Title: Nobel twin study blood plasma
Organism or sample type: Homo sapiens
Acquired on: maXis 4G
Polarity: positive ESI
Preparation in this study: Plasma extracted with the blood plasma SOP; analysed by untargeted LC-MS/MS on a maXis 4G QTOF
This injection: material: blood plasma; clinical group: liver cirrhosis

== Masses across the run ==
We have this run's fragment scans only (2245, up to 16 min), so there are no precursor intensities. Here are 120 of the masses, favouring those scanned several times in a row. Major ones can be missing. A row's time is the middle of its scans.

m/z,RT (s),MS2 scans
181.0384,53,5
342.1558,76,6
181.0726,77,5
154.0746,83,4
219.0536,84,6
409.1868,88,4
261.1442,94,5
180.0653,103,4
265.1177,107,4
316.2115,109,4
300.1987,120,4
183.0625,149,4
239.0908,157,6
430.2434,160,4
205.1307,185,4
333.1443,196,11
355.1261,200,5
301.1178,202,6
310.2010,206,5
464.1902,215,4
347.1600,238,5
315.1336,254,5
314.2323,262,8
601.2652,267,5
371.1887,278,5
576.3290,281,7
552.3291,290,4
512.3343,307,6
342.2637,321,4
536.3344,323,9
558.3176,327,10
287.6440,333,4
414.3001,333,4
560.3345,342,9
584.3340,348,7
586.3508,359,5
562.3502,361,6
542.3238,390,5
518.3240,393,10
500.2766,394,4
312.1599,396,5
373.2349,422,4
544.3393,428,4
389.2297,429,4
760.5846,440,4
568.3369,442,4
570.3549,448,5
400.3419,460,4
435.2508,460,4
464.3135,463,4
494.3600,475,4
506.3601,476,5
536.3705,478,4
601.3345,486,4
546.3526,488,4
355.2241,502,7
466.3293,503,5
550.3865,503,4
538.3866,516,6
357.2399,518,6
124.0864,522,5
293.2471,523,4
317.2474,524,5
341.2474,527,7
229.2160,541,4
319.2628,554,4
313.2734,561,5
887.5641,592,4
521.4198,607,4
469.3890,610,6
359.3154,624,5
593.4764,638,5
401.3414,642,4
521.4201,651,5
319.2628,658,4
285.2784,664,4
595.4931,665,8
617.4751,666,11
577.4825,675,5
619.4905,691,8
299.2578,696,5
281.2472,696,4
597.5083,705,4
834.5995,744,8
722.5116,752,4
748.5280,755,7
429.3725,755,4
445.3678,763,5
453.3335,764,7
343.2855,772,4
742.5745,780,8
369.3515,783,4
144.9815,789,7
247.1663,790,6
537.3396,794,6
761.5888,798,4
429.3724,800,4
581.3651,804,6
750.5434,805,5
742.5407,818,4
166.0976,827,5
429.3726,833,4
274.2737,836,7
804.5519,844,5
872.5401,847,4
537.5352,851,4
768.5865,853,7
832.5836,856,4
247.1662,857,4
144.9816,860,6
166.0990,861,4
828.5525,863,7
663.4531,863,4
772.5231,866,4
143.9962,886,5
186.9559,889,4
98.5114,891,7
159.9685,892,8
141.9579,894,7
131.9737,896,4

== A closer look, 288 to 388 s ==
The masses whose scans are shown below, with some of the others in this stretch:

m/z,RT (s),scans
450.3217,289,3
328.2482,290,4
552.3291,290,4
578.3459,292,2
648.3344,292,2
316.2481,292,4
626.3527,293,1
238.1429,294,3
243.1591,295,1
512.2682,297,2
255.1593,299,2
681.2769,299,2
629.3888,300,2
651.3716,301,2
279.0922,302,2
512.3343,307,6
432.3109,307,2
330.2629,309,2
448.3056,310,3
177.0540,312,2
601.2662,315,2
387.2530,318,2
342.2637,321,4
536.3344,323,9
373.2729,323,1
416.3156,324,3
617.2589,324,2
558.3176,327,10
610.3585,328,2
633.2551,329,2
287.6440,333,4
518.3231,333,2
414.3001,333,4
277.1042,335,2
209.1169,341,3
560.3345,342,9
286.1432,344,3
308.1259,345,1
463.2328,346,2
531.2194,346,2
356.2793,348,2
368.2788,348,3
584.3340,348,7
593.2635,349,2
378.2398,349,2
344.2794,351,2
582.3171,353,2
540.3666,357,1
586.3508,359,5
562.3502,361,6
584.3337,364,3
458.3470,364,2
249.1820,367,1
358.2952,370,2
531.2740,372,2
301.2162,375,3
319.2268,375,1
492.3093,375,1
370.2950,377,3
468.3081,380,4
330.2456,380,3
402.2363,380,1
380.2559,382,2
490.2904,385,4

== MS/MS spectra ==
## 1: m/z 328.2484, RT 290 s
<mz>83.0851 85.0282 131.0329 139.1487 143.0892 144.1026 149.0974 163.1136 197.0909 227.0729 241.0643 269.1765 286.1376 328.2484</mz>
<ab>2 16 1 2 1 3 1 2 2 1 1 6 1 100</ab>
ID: Best ion formula, uncertain: C18H34NO4+. Estimated probability 0.86.
Annotated peaks: m/z 83.0851 C6H11+; m/z 85.0282 C4H5O2+; m/z 131.0329 C5H7O4+; m/z 328.2484 C18H34NO4+ (precursor)

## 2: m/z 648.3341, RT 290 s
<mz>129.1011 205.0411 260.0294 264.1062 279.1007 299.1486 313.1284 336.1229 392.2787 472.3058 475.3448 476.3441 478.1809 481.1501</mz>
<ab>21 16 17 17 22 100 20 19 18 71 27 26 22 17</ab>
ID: C32H51NNaO11+; most likely C32H51NO11 as [M+Na]+. No structure assigned. A better scan would help confirm this. Estimated probability 0.73.
Annotated peaks: m/z 260.0294 C13H8O6+•; m/z 264.1062 C10H18NO7+; m/z 279.1007 C18H15O3+; m/z 299.1486 C15H23O6+; m/z 336.1229 C20H18NO4+; m/z 392.2787 C23H38NO4+; m/z 472.3058 C28H42NO5+; m/z 478.1809 C22H31NaO10+•

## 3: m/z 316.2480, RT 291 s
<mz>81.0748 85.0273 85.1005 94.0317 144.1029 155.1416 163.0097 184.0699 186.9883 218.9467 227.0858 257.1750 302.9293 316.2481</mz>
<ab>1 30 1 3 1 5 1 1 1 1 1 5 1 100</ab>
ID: Composition C17H34NO4+; not identified further. A better scan would help confirm this. Estimated probability 0.98.
Annotated peaks: m/z 85.0273 C4H5O2+; m/z 155.1416 C10H19O+; m/z 316.2481 C17H34NO4+ (precursor)

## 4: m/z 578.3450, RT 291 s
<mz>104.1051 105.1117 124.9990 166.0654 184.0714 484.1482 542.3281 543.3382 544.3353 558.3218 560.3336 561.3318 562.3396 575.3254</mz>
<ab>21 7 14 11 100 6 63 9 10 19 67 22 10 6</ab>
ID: Likely the lipid PC 20:2;O (C28H52NO9P, [M+H]+). Estimated probability 0.73.
Annotated peaks: m/z 124.9990 C2H6O4P+; m/z 560.3336 C28H51NO8P+ loss of H2O

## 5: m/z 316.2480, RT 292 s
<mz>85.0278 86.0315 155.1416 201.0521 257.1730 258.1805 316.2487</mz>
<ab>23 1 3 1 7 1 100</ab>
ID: Composition C17H34NO4+; not identified further. Estimated probability 1.00.
Annotated peaks: m/z 85.0278 C4H5O2+; m/z 155.1416 C10H19O+; m/z 257.1730 C14H25O4+ loss of C3H9N; m/z 316.2487 C17H34NO4+ (precursor)

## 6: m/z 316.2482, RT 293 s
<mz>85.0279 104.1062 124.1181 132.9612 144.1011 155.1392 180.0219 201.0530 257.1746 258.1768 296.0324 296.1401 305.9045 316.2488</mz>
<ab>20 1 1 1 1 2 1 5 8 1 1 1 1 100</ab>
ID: Fragments are those of a acylcarnitine. Mass fits CAR 10:0, C17H33NO4, as [M+H]+. The spectrum gives chain length, not branching or attachment site.
Annotated peaks: m/z 85.0279 C4H5O2+; m/z 257.1746 C14H25O4+ loss of C3H9N; m/z 316.2488 C17H34NO4+ (precursor)

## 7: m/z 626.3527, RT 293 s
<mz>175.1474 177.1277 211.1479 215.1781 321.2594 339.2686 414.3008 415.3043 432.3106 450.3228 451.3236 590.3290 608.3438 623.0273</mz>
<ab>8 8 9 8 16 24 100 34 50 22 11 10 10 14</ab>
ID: Elutes with scan 2, and together they fit one molecule, C32H51NO11, as [M+Na]+ there and [M+H]+ here. That would make the ion C32H52NO11+.

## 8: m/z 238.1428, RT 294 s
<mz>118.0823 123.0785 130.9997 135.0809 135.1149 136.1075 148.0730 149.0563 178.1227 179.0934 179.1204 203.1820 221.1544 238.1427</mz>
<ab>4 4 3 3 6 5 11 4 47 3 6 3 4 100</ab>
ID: C13H20NO3+; most likely C13H19NO3 as [M+H]+. No structure assigned. A better scan would help confirm this. Estimated probability 0.79.
Annotated peaks: m/z 178.1227 C11H16NO+ loss of C2H4O2; m/z 238.1427 C13H20NO3+ (precursor)

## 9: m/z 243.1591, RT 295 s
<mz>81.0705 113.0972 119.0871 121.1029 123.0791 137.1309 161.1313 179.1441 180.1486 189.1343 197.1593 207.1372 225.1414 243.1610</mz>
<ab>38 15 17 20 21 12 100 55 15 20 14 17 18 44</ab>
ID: Best ion formula, uncertain: C13H23O4+.

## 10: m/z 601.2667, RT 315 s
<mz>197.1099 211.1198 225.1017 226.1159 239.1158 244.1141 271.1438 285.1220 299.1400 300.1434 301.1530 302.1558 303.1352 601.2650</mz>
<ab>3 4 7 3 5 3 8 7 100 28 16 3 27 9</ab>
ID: Composition C33H37N4O7+; not identified further. Estimated probability 0.95.
Annotated peaks: m/z 225.1017 C14H13N2O+; m/z 239.1158 C15H15N2O+; m/z 271.1438 C16H19N2O2+; m/z 285.1220 C16H17N2O3+; m/z 299.1400 C20H17N3+•; m/z 301.1530 C17H21N2O3+; m/z 303.1352 C19H17N3O+•; m/z 601.2650 C33H37N4O7+ (precursor)

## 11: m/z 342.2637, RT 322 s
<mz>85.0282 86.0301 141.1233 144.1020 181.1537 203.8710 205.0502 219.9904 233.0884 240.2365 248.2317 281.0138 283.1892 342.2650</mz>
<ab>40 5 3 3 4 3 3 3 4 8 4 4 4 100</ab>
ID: Fragments are those of a acylcarnitine. Mass fits CAR 12:1, C19H35NO4, as [M+H]+. Double-bond position and branching are not determined.
Annotated peaks: m/z 85.0282 C4H5O2+; m/z 144.1020 C7H14NO2+; m/z 283.1892 C16H27O4+ loss of C3H9N; m/z 342.2650 C19H36NO4+ (precursor)

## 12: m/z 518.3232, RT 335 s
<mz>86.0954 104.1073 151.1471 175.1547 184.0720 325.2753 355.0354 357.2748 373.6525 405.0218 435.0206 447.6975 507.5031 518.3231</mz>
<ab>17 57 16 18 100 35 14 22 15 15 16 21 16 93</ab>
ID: Level 3: LPC 18:3 | C26H48NO7P | [M+H]+.
Annotated peaks: m/z 86.0954 C5H12N+; m/z 104.1073 C5H14NO+; m/z 151.1471 C11H19+; m/z 184.0720 C5H15NO4P+; m/z 325.2753 C23H35N+•; m/z 518.3231 C26H49NO7P+ (precursor)

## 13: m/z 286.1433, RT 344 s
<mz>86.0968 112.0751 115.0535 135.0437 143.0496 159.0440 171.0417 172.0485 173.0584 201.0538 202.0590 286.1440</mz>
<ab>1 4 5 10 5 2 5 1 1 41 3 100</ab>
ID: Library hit: Piperine; C17H19NO3; [M+H]+; O1COc2cc(C=CC=CC(=O)N3CCCCC3)ccc21.
Annotated peaks: m/z 86.0968 C5H12N+ (*N1CCCCC1); m/z 112.0751 C6H10NO+ (*C(=O)N1CCCCC1); m/z 115.0535 C9H7+; m/z 135.0437 C8H7O2+; m/z 159.0440 C10H7O2+; m/z 173.0584 C11H9O2+ (*C=CC=Cc1ccc2c(c1)OCO2); m/z 201.0538 C12H9O3+ (*C(=O)C=CC=Cc1ccc2c(c1)OCO2); m/z 286.1440 C17H20NO3+ (precursor)

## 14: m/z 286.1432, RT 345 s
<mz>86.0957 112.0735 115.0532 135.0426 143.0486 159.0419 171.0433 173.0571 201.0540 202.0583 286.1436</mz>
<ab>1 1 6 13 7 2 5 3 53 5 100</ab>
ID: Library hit: Piperine; C17H19NO3; [M+H]+; O=C(C=CC=Cc1ccc2c(c1)OCO2)N1CCCCC1.
Annotated peaks: m/z 86.0957 C5H12N+ (*N1CCCCC1); m/z 115.0532 C9H7+; m/z 135.0426 C8H7O2+; m/z 143.0486 C10H7O+; m/z 171.0433 C11H7O2+; m/z 201.0540 C12H9O3+ (*C(=O)C=CC=Cc1ccc2c(c1)OCO2); m/z 286.1436 C17H20NO3+ (precursor)

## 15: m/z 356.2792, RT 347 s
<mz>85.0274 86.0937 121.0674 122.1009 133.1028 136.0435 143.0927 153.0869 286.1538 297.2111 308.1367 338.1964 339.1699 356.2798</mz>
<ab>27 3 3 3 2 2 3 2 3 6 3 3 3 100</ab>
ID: Composition C20H38NO4+; not identified further. Estimated probability 0.96.
Annotated peaks: m/z 85.0274 C4H5O2+; m/z 356.2798 C20H38NO4+ (precursor)

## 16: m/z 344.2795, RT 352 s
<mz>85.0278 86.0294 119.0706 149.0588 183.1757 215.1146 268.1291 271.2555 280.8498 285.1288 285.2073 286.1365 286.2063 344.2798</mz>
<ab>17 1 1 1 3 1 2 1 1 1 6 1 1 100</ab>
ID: Composition C19H38NO4+; not identified further. Estimated probability 1.00.
Annotated peaks: m/z 85.0278 C4H5O2+; m/z 119.0706 C5H11O3+; m/z 149.0588 C9H9O2+; m/z 344.2798 C19H38NO4+ (precursor)

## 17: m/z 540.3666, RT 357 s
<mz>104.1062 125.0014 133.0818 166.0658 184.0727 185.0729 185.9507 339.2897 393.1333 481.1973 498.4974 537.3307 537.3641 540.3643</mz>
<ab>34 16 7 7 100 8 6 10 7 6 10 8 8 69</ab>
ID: Composition C26H55NO8P+; not identified further. Estimated probability 0.93. Class: Glycerophospholipids.
Annotated peaks: m/z 104.1062 C5H14NO+; m/z 184.0727 C5H15NO4P+; m/z 339.2897 C24H37N+•; m/z 540.3643 C26H55NO8P+ (precursor)

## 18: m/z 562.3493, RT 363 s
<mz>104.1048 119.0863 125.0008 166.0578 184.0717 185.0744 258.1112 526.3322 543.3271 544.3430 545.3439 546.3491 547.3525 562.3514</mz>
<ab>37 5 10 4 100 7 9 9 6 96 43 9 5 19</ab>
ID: C28H53NO8P+; most likely C28H52NO8P as [M+H]+. No structure assigned. A better scan would help confirm this. Estimated probability 0.74.
Annotated peaks: m/z 184.0717 C5H15NO4P+; m/z 258.1112 C15H16NO3+; m/z 562.3514 C28H53NO8P+ (precursor)

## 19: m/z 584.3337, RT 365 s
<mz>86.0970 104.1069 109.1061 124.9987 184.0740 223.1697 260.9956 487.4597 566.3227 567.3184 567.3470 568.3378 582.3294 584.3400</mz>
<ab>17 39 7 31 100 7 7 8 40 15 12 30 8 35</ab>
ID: Appears at about the same time as scan 18, and the two masses fit one molecule, C28H52NO8P, as [M+H]+ there and [M+Na]+ here. Going by this scan only: Composition C30H51NO8P+; not identified further. Estimated probability 0.95.
Annotated peaks: m/z 86.0970 C5H12N+; m/z 104.1069 C5H14NO+; m/z 124.9987 C2H6O4P+; m/z 566.3227 C30H49NO7P+ loss of H2O

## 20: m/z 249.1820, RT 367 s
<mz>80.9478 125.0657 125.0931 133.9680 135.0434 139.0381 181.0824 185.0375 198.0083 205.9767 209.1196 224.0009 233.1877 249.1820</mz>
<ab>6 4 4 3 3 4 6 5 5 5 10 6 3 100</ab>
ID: Composition C14H26NaO2+; not identified further. Another ion of the same compound would help confirm this.

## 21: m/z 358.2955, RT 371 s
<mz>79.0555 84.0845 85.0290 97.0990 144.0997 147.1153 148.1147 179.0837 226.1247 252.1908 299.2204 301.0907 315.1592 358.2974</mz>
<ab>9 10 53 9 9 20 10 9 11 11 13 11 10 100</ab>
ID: Precursor loses C3H9N to 299.2204.

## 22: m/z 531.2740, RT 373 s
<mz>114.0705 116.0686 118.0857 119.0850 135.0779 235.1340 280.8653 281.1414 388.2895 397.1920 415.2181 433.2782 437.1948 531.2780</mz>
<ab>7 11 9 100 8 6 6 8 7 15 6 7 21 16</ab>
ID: Small ions: 119.0850 C9H11+, 118.0857 C5H12NO2+.

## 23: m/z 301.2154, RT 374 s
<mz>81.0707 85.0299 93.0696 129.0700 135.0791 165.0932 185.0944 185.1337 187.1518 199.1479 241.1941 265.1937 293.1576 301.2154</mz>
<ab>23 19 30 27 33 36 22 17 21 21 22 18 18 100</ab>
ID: Best ion formula, uncertain: C20H29O2+.

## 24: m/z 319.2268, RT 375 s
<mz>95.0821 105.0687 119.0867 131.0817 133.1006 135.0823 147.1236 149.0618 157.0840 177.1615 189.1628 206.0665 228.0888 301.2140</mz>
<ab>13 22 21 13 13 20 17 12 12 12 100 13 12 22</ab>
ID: C20H31O3+; most likely C20H30O3 as [M+H]+. No structure assigned. Much of the strong signal is not assigned to this ion.

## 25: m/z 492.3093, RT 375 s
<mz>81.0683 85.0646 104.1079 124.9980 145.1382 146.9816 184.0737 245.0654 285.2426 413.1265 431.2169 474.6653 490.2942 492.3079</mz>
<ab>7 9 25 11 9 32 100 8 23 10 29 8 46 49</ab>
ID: Composition C24H47NO7P+; not identified further. A better scan would help confirm this.

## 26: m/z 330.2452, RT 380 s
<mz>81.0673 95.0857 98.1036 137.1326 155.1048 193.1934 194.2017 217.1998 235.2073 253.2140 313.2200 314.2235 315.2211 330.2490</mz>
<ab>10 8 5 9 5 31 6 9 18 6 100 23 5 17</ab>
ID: Best ion formula, uncertain: C18H36NO2S+. A better scan would help confirm this.

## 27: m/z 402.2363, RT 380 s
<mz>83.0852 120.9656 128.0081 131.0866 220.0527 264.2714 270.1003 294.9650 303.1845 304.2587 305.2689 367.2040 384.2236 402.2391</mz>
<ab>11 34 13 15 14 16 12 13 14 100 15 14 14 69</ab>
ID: Precursor loses H2O to 384.2236, H3PO4 to 304.2587. Small ions: 83.0852 C6H11+.

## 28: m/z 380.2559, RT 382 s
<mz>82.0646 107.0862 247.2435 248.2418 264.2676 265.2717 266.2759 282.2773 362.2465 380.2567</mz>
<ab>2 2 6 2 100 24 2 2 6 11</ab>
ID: Composition C18H39NO5P+; not identified further. A better scan would help confirm this.

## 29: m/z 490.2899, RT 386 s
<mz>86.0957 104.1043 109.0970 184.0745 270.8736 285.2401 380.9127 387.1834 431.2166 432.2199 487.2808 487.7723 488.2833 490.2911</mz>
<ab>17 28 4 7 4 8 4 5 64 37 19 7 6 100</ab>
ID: [M+Na]+ of LPC 14:0, C22H46NO7P.

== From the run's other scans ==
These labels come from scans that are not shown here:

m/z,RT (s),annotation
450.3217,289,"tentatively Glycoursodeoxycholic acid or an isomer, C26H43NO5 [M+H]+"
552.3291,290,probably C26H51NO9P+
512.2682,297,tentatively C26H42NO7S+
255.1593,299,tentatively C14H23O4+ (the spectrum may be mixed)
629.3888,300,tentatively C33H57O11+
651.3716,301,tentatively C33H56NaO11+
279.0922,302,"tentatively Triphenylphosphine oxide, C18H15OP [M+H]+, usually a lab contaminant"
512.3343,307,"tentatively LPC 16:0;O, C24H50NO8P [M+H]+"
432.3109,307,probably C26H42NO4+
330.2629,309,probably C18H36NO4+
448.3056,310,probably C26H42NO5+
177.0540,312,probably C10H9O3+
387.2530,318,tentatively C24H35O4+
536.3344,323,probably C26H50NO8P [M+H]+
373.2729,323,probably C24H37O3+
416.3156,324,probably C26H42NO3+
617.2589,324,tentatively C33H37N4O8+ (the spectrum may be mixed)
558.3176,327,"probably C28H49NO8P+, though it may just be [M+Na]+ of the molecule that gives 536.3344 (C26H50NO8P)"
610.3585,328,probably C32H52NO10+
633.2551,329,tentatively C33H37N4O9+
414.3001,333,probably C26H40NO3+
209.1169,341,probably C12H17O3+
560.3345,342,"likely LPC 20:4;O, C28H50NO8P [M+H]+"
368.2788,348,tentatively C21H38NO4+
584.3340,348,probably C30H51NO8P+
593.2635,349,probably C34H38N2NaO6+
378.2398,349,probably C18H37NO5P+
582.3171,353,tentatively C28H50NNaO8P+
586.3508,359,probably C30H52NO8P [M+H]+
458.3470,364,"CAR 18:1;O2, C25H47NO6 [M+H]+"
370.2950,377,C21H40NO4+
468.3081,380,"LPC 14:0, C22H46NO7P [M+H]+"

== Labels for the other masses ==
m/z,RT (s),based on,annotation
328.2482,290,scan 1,tentatively C18H34NO4+
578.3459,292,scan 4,"likely PC 20:2;O, C28H52NO9P [M+H]+"
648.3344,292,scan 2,probably C32H51NO11 [M+Na]+
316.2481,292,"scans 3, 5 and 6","CAR 10:0, C17H33NO4 [M+H]+"
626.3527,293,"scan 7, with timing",probably [M+H]+ of the molecule that gives 648.3344 (C32H51NO11)
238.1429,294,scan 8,probably C13H19NO3 [M+H]+
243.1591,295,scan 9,tentatively C13H23O4+
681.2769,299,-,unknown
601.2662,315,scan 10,C33H37N4O7+
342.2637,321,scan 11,"CAR 12:1, C19H35NO4 [M+H]+"
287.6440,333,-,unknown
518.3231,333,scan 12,"LPC 18:3, C26H48NO7P [M+H]+"
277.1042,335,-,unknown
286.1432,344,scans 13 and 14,"putatively Piperine, C17H19NO3 [M+H]+"
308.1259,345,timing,probably [M+Na]+ of the molecule that gives 286.1432 (putatively Piperine)
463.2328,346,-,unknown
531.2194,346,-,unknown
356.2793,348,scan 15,C20H38NO4+
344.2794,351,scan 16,C19H38NO4+
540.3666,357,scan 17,C26H55NO8P+
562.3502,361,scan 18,probably C28H52NO8P [M+H]+
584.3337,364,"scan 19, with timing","C30H51NO8P+, though it may just be [M+Na]+ of the molecule that gives 562.3502 (C28H52NO8P)"
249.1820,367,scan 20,probably C14H26NaO2+
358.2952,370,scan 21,unknown
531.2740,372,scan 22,unknown
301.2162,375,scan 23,tentatively C20H29O2+
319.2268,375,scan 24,probably C20H30O3 [M+H]+ (the spectrum may be mixed)
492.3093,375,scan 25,probably C24H47NO7P+
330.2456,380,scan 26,tentatively C18H36NO2S+
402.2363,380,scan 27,unknown
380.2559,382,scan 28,probably C18H39NO5P+
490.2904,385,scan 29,"likely LPC 14:0, C22H46NO7P [M+Na]+"

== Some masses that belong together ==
- At 292 s, 2 masses probably come from one molecule, C32H51NO11: 648.3344 [M+Na]+ and 626.3527 [M+H]+.
- At 344 s, 2 masses probably come from one molecule, putatively Piperine (C17H19NO3): 286.1432 [M+H]+ and 308.1259 [M+Na]+.